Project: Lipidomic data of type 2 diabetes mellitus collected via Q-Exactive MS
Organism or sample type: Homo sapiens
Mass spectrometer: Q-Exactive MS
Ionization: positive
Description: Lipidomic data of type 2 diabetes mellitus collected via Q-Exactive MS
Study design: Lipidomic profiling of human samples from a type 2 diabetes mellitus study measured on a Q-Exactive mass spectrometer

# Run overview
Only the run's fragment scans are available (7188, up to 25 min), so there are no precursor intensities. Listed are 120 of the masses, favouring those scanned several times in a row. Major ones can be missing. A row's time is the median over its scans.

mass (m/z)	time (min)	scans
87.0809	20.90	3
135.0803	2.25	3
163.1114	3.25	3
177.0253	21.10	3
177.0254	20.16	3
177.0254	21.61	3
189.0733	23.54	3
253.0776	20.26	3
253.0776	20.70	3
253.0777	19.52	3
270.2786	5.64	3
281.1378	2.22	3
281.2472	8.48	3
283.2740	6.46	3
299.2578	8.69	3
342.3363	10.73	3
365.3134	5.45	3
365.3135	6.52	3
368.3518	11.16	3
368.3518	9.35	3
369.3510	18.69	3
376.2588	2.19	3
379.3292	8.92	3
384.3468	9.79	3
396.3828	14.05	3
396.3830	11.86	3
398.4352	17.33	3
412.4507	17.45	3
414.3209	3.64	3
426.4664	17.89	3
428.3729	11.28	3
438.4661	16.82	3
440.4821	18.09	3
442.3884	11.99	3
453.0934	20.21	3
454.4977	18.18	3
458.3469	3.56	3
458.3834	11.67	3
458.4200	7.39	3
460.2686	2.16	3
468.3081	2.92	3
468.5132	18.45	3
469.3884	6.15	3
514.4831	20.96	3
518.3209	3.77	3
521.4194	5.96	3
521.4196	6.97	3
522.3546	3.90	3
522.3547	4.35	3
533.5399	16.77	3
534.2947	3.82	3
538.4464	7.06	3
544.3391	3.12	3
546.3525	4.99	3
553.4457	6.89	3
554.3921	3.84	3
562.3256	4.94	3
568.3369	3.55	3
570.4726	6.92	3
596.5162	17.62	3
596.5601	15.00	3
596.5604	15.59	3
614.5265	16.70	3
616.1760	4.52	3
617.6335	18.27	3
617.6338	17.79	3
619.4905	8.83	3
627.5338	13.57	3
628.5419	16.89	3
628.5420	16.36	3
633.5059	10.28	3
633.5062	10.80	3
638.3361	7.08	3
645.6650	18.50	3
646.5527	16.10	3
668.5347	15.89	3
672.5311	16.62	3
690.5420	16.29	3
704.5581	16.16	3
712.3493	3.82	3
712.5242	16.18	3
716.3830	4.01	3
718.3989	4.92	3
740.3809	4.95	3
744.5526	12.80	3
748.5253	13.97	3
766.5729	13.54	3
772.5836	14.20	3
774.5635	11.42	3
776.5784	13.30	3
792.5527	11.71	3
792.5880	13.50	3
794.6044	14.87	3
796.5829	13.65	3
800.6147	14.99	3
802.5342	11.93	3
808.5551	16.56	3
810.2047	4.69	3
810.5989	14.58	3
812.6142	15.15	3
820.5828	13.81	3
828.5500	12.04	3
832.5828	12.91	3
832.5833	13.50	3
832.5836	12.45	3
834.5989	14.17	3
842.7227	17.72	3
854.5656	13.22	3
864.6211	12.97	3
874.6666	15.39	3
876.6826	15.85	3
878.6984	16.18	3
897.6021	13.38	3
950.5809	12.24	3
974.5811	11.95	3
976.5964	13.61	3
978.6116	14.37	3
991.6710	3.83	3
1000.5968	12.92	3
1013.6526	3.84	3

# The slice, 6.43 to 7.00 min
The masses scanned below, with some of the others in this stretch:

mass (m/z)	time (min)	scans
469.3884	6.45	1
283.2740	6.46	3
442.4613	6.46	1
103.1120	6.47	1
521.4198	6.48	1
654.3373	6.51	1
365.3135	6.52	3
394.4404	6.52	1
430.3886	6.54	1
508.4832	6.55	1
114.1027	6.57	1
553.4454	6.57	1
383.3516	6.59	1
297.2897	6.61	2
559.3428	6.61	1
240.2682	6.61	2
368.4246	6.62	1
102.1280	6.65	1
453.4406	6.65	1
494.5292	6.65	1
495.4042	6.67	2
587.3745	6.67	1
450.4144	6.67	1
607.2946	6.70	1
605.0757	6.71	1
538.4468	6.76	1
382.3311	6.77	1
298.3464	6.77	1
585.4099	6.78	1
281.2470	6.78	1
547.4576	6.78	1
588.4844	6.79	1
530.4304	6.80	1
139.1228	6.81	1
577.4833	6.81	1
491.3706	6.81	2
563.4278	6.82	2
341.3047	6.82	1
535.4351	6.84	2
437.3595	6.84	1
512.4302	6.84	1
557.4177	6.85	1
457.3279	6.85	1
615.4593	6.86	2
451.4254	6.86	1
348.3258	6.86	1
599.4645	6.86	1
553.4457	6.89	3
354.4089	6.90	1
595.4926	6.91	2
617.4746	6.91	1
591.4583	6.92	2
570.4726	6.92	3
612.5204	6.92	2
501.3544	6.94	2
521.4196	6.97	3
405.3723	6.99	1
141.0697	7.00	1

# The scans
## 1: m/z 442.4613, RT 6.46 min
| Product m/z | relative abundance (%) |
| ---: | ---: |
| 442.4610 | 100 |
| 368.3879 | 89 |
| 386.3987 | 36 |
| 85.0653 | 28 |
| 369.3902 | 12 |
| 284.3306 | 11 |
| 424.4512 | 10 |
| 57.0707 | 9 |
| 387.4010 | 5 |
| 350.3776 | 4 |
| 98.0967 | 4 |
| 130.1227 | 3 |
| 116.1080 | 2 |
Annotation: C28H60NO2+; most likely C28H59NO2 as [M+H]+. No structure assigned.

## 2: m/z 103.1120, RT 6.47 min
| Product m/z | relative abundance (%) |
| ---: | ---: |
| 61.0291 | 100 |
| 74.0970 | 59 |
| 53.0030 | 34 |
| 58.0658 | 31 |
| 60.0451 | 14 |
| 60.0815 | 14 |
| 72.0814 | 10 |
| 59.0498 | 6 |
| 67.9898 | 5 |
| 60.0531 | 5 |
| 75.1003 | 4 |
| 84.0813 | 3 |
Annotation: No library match. Formula: undetermined. Fragments with one fitting formula: 74.0970 C4H12N+, 72.0814 C4H10N+, 59.0498 C3H7O+.

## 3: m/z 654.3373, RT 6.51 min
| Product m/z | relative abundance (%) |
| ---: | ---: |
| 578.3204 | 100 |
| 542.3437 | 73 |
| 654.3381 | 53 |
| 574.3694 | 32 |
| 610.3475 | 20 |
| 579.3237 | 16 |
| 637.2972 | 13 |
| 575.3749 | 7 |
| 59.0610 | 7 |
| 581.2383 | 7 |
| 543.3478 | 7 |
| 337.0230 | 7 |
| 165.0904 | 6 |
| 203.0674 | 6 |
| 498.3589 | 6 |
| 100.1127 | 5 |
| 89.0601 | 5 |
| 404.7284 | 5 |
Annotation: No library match. Formula: undetermined. Fragments with one fitting formula: 100.1127 C6H14N+, 59.0610 C2H7N2+.

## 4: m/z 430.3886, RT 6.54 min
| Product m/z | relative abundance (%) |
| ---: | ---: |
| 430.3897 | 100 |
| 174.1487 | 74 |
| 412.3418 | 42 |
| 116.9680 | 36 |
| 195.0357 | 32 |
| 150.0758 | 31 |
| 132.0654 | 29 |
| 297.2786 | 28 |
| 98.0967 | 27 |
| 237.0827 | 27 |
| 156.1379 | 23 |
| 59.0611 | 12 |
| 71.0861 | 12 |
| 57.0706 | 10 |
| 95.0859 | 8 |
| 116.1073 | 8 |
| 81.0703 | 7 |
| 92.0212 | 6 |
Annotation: Peaks explained: 174.1487 C9H20NO2+, 150.0758 C5H12NO4+. C25H52NO4+; most likely C25H51NO4 as [M+H]+. No structure assigned.
Possible structures for C25H51NO4 [M+H]+ (probability): CCCCCCCCCCCCCCCC(=O)OC(C)CN(CC(C)O)CC(C)O (in silico) 0.17; something else 0.83

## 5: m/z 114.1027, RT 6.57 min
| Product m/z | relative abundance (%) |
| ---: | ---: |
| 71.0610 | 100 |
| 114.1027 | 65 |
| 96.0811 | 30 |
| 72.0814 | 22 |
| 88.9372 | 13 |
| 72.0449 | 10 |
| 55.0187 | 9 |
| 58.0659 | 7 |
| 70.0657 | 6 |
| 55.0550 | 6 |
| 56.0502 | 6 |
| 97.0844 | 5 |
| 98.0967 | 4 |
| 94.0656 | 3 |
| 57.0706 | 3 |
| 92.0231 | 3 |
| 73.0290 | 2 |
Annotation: Peaks explained: 72.0814 C4H10N+, 71.0610 C3H7N2+, 58.0659 C3H8N+. C5H12N3+; most likely C5H11N3 as [M+H]+. No structure assigned.

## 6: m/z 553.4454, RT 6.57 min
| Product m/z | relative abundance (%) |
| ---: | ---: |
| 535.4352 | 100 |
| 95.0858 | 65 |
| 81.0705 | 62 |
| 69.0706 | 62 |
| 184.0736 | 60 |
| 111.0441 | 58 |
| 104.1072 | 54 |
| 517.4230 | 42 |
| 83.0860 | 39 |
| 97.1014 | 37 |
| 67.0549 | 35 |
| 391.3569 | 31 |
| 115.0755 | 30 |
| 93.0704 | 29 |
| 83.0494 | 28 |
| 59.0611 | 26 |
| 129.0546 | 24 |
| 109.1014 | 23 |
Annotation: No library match. Formula: undetermined. Fragments with one fitting formula: 111.0441 C6H7O2+, 104.1072 C5H14NO+, 95.0858 C7H11+, 83.0860 C6H11+, 81.0705 C6H9+. Possible markers: 104.1072 (choline).

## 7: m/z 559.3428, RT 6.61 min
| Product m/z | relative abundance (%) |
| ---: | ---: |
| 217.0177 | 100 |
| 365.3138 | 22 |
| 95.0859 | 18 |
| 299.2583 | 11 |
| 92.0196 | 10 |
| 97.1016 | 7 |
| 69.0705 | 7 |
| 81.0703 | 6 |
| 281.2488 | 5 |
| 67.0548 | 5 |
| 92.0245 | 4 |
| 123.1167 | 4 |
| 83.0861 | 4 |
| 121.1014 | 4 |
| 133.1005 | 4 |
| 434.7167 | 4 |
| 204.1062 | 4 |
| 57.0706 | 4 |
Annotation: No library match. Formula: undetermined. Fragments with one fitting formula: 97.1016 C7H13+, 95.0859 C7H11+, 81.0703 C6H9+.

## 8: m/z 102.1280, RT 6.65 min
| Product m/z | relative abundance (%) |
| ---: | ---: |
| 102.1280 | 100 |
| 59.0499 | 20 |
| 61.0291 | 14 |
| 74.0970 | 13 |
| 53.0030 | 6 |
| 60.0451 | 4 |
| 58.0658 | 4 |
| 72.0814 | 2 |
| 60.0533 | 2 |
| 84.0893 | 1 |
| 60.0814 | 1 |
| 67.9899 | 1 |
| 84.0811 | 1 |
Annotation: Assigned product ions: 74.0970 C4H12N+, 72.0814 C4H10N+, 60.0814 C3H10N+, 58.0658 C3H8N+. Best ion formula, uncertain: C6H16N+.

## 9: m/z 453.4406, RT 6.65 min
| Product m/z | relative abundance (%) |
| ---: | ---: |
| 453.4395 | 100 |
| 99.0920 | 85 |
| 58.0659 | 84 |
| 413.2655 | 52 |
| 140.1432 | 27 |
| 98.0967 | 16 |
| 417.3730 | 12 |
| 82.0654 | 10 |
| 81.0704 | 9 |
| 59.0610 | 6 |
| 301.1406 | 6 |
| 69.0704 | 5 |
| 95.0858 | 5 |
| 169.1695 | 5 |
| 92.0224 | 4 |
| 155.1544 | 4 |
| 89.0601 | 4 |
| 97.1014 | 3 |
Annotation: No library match. Formula: undetermined. Fragments with one fitting formula: 140.1432 C9H18N+, 99.0920 C5H11N2+, 98.0967 C6H12N+, 82.0654 C5H8N+, 81.0704 C6H9+.

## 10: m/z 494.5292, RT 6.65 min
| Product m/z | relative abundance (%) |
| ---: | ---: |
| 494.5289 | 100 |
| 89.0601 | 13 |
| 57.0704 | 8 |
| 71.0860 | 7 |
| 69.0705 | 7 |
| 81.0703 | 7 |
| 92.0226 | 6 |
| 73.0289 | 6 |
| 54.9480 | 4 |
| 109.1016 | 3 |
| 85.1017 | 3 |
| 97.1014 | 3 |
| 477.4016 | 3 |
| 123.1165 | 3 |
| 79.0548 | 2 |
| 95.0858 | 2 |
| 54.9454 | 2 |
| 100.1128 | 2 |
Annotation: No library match. Formula: undetermined. Fragments with one fitting formula: 89.0601 C4H9O2+, 81.0703 C6H9+, 73.0289 C3H5O2+, 71.0860 C5H11+, 57.0704 C4H9+. Possible markers: 89.0601 (polyethylene glycol unit).

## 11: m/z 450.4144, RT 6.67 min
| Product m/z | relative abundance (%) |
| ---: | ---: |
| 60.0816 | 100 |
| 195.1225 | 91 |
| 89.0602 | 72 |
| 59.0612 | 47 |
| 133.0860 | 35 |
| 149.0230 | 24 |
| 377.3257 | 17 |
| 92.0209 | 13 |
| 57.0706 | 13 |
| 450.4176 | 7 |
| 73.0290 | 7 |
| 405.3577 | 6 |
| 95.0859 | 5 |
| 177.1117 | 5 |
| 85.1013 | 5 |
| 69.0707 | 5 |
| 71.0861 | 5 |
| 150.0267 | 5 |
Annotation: Best ion formula, uncertain: C25H56NO5+. This spectrum alone may not be enough to confirm it.

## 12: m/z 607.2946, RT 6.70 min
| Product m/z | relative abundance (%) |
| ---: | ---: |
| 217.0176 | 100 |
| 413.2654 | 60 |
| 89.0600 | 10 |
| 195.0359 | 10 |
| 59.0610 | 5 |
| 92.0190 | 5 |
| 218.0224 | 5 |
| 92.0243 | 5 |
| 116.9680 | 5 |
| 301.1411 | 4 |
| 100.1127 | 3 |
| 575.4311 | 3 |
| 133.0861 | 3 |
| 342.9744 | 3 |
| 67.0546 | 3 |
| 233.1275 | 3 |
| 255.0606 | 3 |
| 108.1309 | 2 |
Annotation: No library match. Formula: undetermined. Fragments with one fitting formula: 89.0600 C4H9O2+, 59.0610 C2H7N2+.

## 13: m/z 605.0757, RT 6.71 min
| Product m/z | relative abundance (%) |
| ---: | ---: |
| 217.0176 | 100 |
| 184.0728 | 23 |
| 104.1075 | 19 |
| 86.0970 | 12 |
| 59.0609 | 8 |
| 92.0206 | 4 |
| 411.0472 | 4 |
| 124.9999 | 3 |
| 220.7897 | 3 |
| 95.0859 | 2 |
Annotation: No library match. Formula: undetermined. Fragments with one fitting formula: 104.1075 C5H14NO+, 86.0970 C5H12N+, 59.0609 C2H7N2+. Possible markers: 104.1075 (choline).

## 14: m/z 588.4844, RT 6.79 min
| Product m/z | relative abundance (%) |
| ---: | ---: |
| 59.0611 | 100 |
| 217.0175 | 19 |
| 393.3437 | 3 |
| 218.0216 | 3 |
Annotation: Best ion formula, uncertain: C34H62N5O3+. Another ion of the same compound would help confirm this.

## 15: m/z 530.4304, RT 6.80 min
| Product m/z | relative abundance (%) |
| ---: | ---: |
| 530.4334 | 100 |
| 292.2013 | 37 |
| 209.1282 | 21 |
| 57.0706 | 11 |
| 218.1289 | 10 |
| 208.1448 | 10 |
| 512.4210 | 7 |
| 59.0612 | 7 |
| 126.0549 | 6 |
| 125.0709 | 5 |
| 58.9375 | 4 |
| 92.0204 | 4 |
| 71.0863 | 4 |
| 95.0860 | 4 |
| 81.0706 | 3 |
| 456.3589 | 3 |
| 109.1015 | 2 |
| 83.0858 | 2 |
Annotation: Best ion formula, uncertain: C32H56N3O3+. Another ion of the same compound would help confirm this.

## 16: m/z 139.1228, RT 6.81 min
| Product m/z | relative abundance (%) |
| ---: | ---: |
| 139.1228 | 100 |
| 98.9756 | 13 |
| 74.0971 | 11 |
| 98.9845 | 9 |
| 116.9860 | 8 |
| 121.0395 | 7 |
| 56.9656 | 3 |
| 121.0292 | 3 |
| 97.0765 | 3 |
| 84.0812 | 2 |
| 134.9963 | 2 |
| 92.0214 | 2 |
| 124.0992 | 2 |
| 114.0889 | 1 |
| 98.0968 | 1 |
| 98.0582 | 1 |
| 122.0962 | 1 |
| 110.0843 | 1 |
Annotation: Best ion formula, uncertain: C8H15N2+. This spectrum alone may not be enough to confirm it.

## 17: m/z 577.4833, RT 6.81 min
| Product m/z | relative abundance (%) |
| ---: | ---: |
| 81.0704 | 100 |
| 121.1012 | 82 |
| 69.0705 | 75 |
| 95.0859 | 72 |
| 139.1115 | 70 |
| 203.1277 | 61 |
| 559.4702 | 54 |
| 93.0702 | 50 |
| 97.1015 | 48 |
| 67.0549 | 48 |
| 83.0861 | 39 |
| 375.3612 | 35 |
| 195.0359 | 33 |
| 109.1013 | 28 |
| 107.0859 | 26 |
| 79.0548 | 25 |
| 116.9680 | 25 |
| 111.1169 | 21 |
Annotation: Fragments: 121.1012 C9H13+, 95.0859 C7H11+, 81.0704 C6H9+, 69.0705 C5H9+. Tentatively the lipid FA 36:3;O4 (C36H66O6, [M+H-H2O]+).

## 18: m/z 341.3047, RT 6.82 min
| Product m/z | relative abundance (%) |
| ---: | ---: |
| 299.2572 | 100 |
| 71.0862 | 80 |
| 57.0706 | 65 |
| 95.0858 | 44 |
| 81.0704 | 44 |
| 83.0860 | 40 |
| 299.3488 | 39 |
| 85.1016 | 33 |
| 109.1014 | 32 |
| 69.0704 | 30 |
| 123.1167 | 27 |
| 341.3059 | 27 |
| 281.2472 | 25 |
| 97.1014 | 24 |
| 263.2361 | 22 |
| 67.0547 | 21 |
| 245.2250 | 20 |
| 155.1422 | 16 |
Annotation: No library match. Formula: undetermined. Fragments with one fitting formula: 95.0858 C7H11+, 85.1016 C6H13+, 83.0860 C6H11+, 81.0704 C6H9+, 71.0862 C5H11+.

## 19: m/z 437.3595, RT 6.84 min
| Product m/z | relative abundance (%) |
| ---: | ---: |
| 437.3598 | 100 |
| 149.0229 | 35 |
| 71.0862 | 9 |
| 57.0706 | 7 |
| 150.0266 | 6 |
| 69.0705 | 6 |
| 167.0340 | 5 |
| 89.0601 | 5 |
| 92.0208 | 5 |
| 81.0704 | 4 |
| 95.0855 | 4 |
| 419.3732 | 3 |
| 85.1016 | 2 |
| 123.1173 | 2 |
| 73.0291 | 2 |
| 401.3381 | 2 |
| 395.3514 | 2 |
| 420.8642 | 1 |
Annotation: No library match. Formula: undetermined. Fragments with one fitting formula: 95.0855 C7H11+, 89.0601 C4H9O2+, 81.0704 C6H9+, 71.0862 C5H11+, 69.0705 C5H9+.

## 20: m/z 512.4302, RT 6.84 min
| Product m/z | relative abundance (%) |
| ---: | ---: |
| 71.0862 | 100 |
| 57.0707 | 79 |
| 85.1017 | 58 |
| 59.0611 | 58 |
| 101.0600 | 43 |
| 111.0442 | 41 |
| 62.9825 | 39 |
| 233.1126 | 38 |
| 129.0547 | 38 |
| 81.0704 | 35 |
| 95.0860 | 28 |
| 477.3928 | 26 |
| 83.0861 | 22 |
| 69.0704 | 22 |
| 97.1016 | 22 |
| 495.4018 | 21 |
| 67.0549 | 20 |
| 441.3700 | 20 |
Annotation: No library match. Formula: undetermined. Fragments with one fitting formula: 129.0547 C6H9O3+, 111.0442 C6H7O2+, 101.0600 C5H9O2+, 85.1017 C6H13+, 71.0862 C5H11+.

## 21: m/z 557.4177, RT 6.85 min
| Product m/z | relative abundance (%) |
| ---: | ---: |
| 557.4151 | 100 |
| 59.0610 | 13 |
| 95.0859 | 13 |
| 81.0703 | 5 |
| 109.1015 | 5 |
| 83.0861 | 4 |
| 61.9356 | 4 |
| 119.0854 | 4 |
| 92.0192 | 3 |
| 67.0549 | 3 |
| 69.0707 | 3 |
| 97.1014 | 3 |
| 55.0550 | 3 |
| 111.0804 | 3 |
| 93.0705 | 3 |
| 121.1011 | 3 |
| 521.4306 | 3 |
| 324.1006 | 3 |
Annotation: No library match. Formula: undetermined. Fragments with one fitting formula: 119.0854 C9H11+, 109.1015 C8H13+, 95.0859 C7H11+, 83.0861 C6H11+, 81.0703 C6H9+.

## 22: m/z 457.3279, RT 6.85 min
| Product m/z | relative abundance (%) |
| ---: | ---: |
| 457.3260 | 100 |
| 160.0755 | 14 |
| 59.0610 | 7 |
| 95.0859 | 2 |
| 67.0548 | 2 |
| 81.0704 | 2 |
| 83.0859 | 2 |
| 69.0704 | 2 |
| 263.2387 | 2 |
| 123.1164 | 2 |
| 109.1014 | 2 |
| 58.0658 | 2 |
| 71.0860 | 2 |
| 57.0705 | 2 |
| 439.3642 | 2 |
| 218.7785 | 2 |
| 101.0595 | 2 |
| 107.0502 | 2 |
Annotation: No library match. Formula: undetermined. Fragments with one fitting formula: 160.0755 C10H10NO+, 95.0859 C7H11+, 81.0704 C6H9+, 67.0548 C5H7+, 59.0610 C2H7N2+.

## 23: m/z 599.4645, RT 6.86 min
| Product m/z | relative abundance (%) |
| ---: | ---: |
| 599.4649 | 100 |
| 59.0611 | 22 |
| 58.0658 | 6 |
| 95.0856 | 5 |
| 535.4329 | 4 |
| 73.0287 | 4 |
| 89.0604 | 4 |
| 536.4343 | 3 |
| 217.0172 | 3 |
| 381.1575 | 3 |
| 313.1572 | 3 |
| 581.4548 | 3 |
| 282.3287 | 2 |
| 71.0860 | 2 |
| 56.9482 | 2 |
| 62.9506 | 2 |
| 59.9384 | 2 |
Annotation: Ion formula C36H64NaO5+; adduct and structure open. Another ion of the same compound would help confirm this.

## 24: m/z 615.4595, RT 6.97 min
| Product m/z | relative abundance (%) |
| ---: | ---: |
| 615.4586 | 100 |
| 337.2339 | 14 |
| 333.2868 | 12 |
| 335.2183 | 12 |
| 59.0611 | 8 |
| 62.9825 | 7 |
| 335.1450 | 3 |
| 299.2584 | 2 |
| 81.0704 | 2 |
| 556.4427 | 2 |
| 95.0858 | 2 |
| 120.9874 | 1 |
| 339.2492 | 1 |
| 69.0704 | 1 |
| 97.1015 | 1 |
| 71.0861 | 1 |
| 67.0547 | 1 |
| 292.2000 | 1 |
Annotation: Best ion formula, uncertain: C36H64NaO6+. A better scan would help confirm this.

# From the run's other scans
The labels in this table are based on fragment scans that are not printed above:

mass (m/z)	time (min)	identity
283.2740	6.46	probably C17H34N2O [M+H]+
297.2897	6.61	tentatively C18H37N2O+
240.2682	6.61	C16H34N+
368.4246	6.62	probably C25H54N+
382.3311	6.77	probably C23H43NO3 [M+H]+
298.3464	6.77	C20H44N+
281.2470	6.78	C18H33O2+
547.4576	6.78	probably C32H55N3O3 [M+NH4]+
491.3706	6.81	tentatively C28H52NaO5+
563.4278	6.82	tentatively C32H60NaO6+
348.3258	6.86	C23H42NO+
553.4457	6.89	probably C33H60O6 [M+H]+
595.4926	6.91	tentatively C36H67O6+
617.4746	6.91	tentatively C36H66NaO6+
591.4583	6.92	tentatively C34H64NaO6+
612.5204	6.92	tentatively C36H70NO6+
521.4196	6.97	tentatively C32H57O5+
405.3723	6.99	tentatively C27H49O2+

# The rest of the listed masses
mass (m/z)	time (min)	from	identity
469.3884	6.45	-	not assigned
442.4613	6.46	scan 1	probably C28H59NO2 [M+H]+
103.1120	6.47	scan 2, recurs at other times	not assigned (perhaps background, or a peak's tail)
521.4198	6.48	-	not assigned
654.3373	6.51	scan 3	not assigned
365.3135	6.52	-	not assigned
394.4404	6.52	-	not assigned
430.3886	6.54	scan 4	probably C25H51NO4 [M+H]+
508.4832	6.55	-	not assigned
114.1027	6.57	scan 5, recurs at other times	probably C5H11N3 [M+H]+ (perhaps background, or a peak's tail)
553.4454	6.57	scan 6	not assigned
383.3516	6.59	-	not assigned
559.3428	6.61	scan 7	not assigned
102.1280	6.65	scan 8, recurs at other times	tentatively C6H16N+ (perhaps background, or a peak's tail)
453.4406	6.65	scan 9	not assigned
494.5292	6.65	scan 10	not assigned
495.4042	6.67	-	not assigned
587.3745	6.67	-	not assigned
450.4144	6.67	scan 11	tentatively C25H56NO5+
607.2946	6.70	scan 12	not assigned
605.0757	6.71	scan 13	not assigned
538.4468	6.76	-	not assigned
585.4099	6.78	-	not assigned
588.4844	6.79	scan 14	tentatively C34H62N5O3+
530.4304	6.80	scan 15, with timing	probably [M+H]+ of the molecule that gives 547.4576 (C32H55N3O3)
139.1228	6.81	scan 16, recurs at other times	tentatively C8H15N2+ (perhaps background, or a peak's tail)
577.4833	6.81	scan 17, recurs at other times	tentatively FA 36:3;O4, C36H66O6 [M+H-H2O]+ (perhaps background, or a peak's tail)
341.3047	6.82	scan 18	not assigned
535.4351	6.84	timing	probably [M+H-H2O]+ of the molecule that gives 553.4457 (C33H60O6)
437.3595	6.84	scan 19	not assigned
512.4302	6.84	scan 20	not assigned
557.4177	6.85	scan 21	not assigned
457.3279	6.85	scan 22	not assigned
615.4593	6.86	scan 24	tentatively C36H64NaO6+
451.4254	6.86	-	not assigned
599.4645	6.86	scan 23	probably C36H64NaO5+
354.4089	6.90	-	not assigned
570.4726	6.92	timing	probably [M+NH4]+ of the molecule that gives 553.4457 (C33H60O6)
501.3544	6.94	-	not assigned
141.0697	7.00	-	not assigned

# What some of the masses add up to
- At 6.78 min, 2 masses probably come from one molecule, C32H55N3O3: 547.4576 [M+NH4]+ and 530.4304 [M+H]+.
- At 6.89 min, 3 masses probably come from one molecule, C33H60O6: 553.4457 [M+H]+, 570.4726 [M+NH4]+ and 535.4351 [M+H-H2O]+.